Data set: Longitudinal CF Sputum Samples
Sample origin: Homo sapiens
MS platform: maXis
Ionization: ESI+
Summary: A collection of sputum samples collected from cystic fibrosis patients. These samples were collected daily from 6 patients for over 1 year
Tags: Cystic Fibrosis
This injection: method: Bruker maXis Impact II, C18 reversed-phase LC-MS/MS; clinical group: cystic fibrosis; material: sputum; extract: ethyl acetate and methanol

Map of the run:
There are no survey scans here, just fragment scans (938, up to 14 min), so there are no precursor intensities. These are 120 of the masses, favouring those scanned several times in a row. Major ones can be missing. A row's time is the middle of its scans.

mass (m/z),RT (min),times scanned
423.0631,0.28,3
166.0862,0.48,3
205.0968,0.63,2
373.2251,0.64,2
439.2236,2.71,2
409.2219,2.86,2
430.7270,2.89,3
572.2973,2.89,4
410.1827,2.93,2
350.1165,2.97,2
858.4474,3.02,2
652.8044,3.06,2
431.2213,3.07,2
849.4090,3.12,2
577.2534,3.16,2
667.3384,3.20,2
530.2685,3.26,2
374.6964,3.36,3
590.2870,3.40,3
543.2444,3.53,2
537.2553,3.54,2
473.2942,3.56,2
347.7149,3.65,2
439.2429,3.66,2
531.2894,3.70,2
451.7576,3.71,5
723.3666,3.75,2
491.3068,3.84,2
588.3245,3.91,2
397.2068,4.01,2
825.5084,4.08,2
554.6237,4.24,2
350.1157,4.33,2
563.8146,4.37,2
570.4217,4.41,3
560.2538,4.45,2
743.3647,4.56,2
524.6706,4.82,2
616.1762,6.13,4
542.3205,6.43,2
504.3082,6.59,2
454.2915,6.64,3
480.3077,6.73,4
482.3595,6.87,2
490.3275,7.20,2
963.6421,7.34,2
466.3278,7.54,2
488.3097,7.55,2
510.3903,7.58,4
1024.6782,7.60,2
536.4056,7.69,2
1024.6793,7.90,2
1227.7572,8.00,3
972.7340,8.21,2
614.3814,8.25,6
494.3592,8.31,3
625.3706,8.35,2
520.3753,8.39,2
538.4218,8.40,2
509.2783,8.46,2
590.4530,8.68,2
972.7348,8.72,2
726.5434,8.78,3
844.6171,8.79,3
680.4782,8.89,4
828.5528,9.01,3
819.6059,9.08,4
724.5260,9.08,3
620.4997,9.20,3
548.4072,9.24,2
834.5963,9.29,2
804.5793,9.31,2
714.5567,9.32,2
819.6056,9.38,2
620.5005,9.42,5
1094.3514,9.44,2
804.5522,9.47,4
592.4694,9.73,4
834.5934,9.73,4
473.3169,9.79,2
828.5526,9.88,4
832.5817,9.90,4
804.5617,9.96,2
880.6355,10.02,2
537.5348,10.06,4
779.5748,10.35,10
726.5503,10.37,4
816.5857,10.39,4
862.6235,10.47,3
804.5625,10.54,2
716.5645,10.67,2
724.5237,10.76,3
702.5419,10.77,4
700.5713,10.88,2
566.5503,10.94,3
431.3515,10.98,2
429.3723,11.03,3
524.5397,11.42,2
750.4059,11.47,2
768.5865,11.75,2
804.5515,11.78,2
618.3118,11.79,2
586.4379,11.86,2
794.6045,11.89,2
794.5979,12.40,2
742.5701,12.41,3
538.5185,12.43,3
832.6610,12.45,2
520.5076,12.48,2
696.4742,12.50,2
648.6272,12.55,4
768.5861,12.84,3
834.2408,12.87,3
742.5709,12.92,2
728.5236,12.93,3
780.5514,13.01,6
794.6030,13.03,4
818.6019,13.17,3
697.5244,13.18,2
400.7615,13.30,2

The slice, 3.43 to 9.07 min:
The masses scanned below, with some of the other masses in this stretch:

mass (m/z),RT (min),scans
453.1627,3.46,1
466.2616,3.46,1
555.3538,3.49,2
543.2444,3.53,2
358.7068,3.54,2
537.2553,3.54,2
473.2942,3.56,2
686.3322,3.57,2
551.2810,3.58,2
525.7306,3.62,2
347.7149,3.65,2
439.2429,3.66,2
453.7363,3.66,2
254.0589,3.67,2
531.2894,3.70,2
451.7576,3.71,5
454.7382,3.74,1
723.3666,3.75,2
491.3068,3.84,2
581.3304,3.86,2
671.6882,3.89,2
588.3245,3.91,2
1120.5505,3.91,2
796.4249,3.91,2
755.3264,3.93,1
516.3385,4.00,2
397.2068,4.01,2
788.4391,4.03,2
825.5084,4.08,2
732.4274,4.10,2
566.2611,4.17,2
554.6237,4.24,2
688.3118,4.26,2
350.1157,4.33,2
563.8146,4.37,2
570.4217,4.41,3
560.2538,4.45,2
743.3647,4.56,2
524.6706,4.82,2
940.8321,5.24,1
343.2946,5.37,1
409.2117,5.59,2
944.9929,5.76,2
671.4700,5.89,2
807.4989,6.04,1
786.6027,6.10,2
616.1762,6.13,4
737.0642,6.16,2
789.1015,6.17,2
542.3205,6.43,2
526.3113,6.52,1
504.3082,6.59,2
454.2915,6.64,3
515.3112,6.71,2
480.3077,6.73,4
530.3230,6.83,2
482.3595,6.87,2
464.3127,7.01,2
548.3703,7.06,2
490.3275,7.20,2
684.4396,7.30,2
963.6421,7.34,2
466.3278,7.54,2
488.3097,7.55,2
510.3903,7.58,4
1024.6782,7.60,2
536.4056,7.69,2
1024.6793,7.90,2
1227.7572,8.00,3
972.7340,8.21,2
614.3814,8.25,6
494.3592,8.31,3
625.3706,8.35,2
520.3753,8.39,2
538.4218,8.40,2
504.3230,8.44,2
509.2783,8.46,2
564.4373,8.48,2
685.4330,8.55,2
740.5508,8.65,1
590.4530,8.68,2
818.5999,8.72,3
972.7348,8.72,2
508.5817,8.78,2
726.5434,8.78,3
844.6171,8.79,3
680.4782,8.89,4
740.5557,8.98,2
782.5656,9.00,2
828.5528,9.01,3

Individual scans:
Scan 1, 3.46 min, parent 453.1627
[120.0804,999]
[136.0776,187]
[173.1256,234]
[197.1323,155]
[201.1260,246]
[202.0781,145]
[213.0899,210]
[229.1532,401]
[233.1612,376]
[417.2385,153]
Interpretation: Unassigned.

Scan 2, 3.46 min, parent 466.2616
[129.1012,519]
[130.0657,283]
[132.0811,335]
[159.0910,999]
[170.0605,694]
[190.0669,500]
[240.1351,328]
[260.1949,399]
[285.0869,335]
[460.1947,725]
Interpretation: Tentative composition C22H36N5O6+. A better scan would help confirm this.
Peak formulas, by exact mass:
- 260.1949 C12H26N3O3+
- 240.1351 C11H18N3O3+
- 170.0605 C11H8NO+
- 159.0910 C10H11N2+
- 132.0811 C9H10N+
- 130.0657 C9H8N+
- 129.1012 C6H13N2O+

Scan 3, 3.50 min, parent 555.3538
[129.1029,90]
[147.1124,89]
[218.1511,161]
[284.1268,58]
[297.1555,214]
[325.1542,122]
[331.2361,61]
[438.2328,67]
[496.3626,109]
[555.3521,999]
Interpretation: Unknown.

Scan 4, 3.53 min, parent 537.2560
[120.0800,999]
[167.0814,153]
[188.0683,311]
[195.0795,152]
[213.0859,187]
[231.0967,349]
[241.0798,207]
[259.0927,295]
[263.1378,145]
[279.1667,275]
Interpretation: Tentative composition C25H37N4O9+. Another ion of the same compound would help confirm this.
Peak formulas, by exact mass:
- 279.1667 C10H23N4O5+
- 263.1378 C14H19N2O3+
- 259.0927 C10H15N2O6+
- 231.0967 C9H15N2O5+
- 213.0859 C9H13N2O4+
- 195.0795 C14H11O+
- 167.0814 C8H11N2O2+
- 120.0800 C8H10N+

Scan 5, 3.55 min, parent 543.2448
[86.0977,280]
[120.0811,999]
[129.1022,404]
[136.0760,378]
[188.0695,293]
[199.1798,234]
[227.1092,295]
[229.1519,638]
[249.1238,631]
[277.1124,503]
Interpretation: Ion C27H35N4O8+, likely [M+H]+ of C27H34N4O8; structure open. A better scan would help confirm this.
Peak formulas, by exact mass:
- 277.1124 C9H17N4O6+
- 249.1238 C13H17N2O3+
- 199.1798 C11H23N2O+
- 188.0695 C11H10NO2+
- 136.0760 C8H10NO+
- 129.1022 C6H13N2O+
- 120.0811 C8H10N+
- 86.0977 C5H12N+

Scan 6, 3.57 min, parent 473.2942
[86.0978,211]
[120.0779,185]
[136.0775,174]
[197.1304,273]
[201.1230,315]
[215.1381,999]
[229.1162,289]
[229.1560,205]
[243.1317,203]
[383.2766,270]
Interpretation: Tentative composition C22H41N4O7+. A better scan would help confirm this.
Peak formulas, by exact mass:
- 229.1560 C11H21N2O3+
- 229.1162 C10H17N2O4+
- 215.1381 C10H19N2O3+
- 201.1230 C9H17N2O3+
- 197.1304 C15H17+
- 86.0978 C5H12N+

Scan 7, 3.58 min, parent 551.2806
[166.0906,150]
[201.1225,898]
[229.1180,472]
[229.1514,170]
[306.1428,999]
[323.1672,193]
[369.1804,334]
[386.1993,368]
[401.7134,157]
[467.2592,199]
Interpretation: Ion C25H39N6O8+, likely [M+H]+ of C25H38N6O8; structure open.
Peak formulas, by exact mass:
- 467.2592 C21H35N6O6+ (C4H4O2 lost)
- 369.1804 C21H25N2O4+
- 201.1225 C9H17N2O3+

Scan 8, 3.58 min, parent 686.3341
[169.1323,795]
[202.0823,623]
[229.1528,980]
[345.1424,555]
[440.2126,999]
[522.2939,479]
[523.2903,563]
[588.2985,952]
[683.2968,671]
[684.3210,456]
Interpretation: No confident match or formula.

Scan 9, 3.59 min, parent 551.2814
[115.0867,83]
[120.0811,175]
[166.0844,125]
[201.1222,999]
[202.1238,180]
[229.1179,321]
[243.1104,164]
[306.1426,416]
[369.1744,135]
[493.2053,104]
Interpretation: Ion C25H39N6O8+, likely [M+H]+ of C25H38N6O8; structure open.
Peak formulas, by exact mass:
- 493.2053 C21H29N6O8+ (C4H10 lost)
- 201.1222 C9H17N2O3+
- 120.0811 C8H10N+
- 115.0867 C5H11N2O+

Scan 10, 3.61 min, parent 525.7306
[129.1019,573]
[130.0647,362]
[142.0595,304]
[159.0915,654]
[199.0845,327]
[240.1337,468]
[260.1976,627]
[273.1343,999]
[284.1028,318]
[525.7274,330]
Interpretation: By mass alone: 142.0595 C5H8N3O2+.

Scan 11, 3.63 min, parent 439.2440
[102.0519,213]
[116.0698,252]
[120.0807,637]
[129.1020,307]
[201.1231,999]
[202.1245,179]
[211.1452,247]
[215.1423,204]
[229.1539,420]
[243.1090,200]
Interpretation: Tentative composition C22H35N2O7+. A better scan would help confirm this.
Peak formulas, by exact mass:
- 229.1539 C11H21N2O3+
- 215.1423 C15H19O+
- 211.1452 C11H19N2O2+
- 201.1231 C9H17N2O3+
- 129.1020 C6H13N2O+
- 120.0807 C8H10N+
- 116.0698 C5H10NO2+

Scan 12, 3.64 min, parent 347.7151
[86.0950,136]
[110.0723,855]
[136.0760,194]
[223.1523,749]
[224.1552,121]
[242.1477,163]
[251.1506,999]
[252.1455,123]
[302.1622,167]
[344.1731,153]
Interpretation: By mass alone: 86.0950 C5H12N+.

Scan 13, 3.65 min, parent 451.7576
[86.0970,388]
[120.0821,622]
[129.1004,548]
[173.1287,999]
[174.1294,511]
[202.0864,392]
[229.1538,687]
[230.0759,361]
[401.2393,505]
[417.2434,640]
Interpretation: By mass alone: 86.0970 C5H12N+.

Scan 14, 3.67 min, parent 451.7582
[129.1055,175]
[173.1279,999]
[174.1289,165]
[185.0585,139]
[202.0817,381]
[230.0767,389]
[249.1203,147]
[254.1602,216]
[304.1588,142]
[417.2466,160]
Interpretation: Not annotated.

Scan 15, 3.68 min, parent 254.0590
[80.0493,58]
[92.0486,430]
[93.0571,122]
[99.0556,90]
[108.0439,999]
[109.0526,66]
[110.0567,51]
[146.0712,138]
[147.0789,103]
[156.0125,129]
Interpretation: Ion C10H12N3O3S+, likely [M+H]+ of C10H11N3O3S; structure open. Likely class: Benzene and substituted derivatives.
Peak formulas, by exact mass:
- 156.0125 C6H6NO2S+ (C4H6N2O lost)
- 146.0712 C8H8N3+
- 108.0439 C6H6NO+
- 99.0556 C4H7N2O+
- 92.0486 C6H6N+
- 80.0493 C5H6N+

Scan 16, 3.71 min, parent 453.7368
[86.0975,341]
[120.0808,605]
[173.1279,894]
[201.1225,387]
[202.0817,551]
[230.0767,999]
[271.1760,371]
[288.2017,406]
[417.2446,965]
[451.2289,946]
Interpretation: By mass alone: 120.0808 C8H10N+, 86.0975 C5H12N+.

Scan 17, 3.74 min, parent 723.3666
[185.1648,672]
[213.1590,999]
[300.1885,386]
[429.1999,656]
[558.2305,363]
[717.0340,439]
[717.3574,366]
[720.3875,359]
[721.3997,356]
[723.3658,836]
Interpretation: Not annotated.

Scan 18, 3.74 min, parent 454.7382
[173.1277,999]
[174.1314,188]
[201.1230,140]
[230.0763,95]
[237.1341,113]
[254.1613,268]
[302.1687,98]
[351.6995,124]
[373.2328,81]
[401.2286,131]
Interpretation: Unassigned.

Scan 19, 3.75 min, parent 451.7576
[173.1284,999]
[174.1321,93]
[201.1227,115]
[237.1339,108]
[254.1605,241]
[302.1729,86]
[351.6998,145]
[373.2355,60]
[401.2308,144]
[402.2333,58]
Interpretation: No confident match or formula.

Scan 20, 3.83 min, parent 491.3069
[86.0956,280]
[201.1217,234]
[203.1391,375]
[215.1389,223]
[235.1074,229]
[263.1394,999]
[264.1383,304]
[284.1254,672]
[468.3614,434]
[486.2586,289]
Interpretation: By mass alone: 86.0956 C5H12N+.

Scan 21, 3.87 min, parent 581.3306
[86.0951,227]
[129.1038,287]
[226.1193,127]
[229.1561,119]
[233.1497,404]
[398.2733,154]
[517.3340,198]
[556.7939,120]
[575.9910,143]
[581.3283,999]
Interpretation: By mass alone: 86.0951 C5H12N+.

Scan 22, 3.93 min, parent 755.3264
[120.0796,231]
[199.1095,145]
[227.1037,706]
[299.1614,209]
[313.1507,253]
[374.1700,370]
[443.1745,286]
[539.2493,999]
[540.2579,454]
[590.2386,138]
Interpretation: Ion C36H47N6O12+, likely [M+H]+ of C36H46N6O12; structure open. A better scan would help confirm this.
Peak formulas, by exact mass:
- 120.0796 C8H10N+

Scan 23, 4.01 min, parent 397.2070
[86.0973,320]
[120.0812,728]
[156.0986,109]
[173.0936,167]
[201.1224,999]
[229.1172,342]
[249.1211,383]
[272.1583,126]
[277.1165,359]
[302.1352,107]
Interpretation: Tentative composition C18H29N4O6+. A better scan would help confirm this.
Peak formulas, by exact mass:
- 302.1352 C12H20N3O6+ (C6H9N lost)
- 272.1583 C12H22N3O4+
- 229.1172 C10H17N2O4+
- 201.1224 C9H17N2O3+
- 120.0812 C8H10N+
- 86.0973 C5H12N+

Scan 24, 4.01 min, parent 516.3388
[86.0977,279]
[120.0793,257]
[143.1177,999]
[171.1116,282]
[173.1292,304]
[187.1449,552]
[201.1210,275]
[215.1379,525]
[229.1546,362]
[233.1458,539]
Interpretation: Ion C24H46N5O7+, likely [M+H]+ of C24H45N5O7; structure open. A better scan would help confirm this.
Peak formulas, by exact mass:
- 229.1546 C11H21N2O3+
- 215.1379 C10H19N2O3+
- 187.1449 C9H19N2O2+
- 173.1292 C8H17N2O2+
- 171.1116 C8H15N2O2+
- 143.1177 C7H15N2O+
- 120.0793 C8H10N+
- 86.0977 C5H12N+

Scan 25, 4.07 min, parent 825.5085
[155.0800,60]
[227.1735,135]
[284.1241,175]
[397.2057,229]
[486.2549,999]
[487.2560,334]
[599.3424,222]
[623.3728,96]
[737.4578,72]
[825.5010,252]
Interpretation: Tentative composition C39H69N8O11+.
Peak formulas, by exact mass:
- 825.5010 precursor
- 737.4578 C35H61N8O9+ (C4H8O2 lost)

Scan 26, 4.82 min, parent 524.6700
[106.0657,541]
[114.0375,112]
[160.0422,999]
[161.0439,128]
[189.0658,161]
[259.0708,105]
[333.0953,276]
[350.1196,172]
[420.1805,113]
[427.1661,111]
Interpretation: By mass alone: 106.0657 C7H8N+.

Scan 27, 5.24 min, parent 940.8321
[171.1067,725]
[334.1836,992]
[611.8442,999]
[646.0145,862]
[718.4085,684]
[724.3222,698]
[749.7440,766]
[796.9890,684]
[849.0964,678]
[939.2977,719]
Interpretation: Tentative composition C60H110NO6+. Some main peaks are unassigned, so the spectrum may be mixed.

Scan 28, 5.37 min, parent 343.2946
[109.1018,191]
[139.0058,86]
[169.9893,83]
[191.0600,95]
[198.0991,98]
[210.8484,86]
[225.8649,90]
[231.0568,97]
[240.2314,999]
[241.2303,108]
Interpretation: The ion is C19H39N2O3+.
Peak formulas, by exact mass:
- 240.2314 C15H30NO+
- 109.1018 C8H13+

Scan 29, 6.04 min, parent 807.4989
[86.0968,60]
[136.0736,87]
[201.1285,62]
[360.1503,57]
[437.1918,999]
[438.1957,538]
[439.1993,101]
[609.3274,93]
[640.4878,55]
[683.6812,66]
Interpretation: Tentative composition C46H72NaO10+. A better scan would help confirm this.
Peak formulas, by exact mass:
- 201.1285 C14H17O+

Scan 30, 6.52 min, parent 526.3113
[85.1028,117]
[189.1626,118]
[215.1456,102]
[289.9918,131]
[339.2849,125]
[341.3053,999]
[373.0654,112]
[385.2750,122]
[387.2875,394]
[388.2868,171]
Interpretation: Tentative composition C24H49NO9P+.
Peak formulas, by exact mass:
- 341.3053 C21H41O3+
- 189.1626 C14H21+

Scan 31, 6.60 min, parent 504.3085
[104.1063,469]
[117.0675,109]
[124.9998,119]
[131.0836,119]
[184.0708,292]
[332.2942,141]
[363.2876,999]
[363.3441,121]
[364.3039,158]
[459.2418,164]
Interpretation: Tentative composition C25H47NO7P+.
Peak formulas, by exact mass:
- 363.2876 C23H39O3+
- 332.2942 C22H38NO+
- 124.9998 C2H6O4P+
- 104.1063 C5H14NO+

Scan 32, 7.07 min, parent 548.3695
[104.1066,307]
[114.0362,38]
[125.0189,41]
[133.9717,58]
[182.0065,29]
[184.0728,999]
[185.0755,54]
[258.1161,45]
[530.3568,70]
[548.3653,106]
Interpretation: Lipid: LPC 20:2 (C28H54NO7P, [M+H]+). The chain is known only by its carbons and double bonds.
Peak formulas, by exact mass:
- 548.3653 precursor
- 530.3568 C28H53NO6P+ (H2O lost)
- 104.1066 C5H14NO+

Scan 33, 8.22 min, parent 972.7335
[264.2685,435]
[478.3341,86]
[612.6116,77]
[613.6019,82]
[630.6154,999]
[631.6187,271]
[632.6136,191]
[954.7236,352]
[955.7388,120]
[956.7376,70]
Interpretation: Ion C54H102NO13+, likely [M+H]+ of C54H101NO13; structure open.
Peak formulas, by exact mass:
- 954.7236 C54H100NO12+ (H2O lost)
- 630.6154 C42H80NO2+
- 612.6116 C42H78NO+
- 264.2685 C18H34N+

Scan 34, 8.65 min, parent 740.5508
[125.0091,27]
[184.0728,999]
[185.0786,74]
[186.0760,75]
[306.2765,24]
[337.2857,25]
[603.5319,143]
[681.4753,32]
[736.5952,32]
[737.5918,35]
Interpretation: Tentative composition C40H80NNaO7P+. A better scan would help confirm this.

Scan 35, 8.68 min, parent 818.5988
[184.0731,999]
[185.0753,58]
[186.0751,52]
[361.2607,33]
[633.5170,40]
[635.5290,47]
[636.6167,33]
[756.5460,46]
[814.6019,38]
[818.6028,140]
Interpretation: A weak lead: PC O-40:7, C48H84NO7P, [M+H]+. A better scan would help confirm this.
Peak formulas, by exact mass:
- 818.6028 precursor
- 633.5170 C36H74O6P+

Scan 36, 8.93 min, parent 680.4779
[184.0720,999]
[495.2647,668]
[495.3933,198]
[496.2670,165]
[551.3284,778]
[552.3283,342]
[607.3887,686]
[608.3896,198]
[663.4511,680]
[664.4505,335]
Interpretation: The ion is C42H67NO4P+.
Peak formulas, by exact mass:
- 664.4505 C41H63NO4P+ (CH4 lost)
- 663.4511 C42H64O4P+ (NH3 lost)
- 607.3887 C38H56O4P+ (C4H11N lost)
- 551.3284 C34H48O4P+
- 495.2647 C30H40O4P+

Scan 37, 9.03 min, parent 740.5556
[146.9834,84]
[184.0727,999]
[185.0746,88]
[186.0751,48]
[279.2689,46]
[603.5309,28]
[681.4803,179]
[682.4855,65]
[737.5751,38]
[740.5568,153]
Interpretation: The ion is C40H80NNaO7P+.
Peak formulas, by exact mass:
- 740.5568 precursor
- 681.4803 C37H71NaO7P+ (C3H9N lost)
- 279.2689 C19H35O+
- 146.9834 C4H4O4P+

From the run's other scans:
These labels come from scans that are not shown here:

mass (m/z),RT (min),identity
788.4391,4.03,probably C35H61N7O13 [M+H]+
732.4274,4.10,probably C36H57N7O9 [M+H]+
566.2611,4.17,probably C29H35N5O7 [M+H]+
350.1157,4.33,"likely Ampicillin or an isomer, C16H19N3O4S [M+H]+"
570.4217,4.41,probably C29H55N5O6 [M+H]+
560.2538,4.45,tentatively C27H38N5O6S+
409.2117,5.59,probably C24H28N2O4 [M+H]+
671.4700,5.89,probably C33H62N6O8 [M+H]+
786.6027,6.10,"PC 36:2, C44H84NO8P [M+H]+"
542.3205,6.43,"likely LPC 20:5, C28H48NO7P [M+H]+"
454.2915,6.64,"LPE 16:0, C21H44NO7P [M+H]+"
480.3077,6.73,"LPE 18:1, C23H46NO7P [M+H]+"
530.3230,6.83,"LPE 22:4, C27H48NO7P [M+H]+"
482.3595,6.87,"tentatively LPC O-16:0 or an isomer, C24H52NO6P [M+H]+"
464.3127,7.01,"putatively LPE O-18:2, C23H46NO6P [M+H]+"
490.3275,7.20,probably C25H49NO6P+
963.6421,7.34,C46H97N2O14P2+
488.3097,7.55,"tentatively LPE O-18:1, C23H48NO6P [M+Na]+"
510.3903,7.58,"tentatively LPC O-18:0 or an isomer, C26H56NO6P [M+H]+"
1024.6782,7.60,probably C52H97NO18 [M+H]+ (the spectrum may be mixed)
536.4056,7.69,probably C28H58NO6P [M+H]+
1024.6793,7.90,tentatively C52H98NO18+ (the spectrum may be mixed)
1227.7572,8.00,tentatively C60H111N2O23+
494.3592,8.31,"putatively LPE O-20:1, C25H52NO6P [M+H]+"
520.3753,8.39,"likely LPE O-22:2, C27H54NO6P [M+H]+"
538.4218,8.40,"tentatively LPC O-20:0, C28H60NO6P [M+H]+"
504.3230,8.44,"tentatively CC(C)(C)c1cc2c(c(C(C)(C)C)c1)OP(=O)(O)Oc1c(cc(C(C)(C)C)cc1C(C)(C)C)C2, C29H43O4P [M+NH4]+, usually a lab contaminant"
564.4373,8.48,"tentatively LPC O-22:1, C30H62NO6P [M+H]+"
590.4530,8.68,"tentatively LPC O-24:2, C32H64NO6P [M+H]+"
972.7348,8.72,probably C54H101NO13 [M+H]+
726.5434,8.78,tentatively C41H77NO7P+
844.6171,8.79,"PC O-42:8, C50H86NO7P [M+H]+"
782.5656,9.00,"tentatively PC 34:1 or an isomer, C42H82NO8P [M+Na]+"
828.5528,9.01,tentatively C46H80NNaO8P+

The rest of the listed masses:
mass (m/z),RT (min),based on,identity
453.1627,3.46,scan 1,unlabelled
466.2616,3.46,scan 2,tentatively C22H36N5O6+
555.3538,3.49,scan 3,unlabelled
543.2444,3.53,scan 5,probably C27H34N4O8 [M+H]+
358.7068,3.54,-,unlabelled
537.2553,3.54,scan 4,tentatively C25H37N4O9+
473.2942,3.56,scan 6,tentatively C22H41N4O7+
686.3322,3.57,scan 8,unlabelled
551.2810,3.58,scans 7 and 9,probably C25H38N6O8 [M+H]+
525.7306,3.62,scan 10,unlabelled
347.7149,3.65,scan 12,unlabelled
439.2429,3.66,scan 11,tentatively C22H35N2O7+
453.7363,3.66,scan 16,unlabelled
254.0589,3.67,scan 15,probably C10H11N3O3S [M+H]+
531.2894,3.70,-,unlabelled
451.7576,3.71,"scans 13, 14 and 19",unlabelled
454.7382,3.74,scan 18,unlabelled
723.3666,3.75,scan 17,unlabelled
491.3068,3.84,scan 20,unlabelled
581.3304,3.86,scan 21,unlabelled
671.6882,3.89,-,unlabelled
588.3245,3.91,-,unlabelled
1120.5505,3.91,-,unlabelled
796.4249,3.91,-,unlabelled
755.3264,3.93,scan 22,probably C36H46N6O12 [M+H]+
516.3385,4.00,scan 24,probably C24H45N5O7 [M+H]+
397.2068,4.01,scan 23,tentatively C18H29N4O6+
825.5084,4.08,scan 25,tentatively C39H69N8O11+
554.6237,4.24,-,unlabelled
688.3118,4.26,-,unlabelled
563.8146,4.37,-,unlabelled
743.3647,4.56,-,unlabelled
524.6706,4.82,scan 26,unlabelled
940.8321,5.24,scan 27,tentatively C60H110NO6+ (the spectrum may be mixed)
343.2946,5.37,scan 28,C19H39N2O3+
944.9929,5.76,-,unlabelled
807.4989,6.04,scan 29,tentatively C46H72NaO10+
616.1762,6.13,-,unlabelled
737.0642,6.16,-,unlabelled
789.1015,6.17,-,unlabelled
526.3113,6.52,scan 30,tentatively C24H49NO9P+
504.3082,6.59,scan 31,tentatively C25H47NO7P+
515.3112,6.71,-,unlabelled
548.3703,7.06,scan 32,"LPC 20:2, C28H54NO7P [M+H]+"
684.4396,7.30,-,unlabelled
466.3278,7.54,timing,probably [M+H]+ of the molecule that gives 488.3097 (tentatively LPE O-18:1)
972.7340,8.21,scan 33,probably C54H101NO13 [M+H]+
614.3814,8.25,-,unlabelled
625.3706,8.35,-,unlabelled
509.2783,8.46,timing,"probably [M+Na]+ of the molecule that gives 504.3230 (C29H43O4P), usually a lab contaminant"
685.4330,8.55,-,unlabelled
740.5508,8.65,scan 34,tentatively C40H80NNaO7P+
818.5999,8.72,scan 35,"tentatively PC O-40:7, C48H84NO7P [M+H]+"
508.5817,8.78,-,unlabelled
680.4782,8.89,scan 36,C42H67NO4P+
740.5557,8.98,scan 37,C40H80NNaO7P+

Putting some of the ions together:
- At 7.55 min, 2 masses probably come from one molecule, tentatively LPE O-18:1 (C23H48NO6P): 488.3097 [M+Na]+ and 466.3278 [M+H]+.
- At 8.44 min, 2 masses probably come from one molecule, tentatively CC(C)(C)c1cc2c(c(C(C)(C)C)c1)OP(=O)(O)Oc1c(cc(C(C)(C)C)cc1C(C)(C)C)C2 (C29H43O4P), usually a lab contaminant: 504.3230 [M+NH4]+ and 509.2783 [M+Na]+.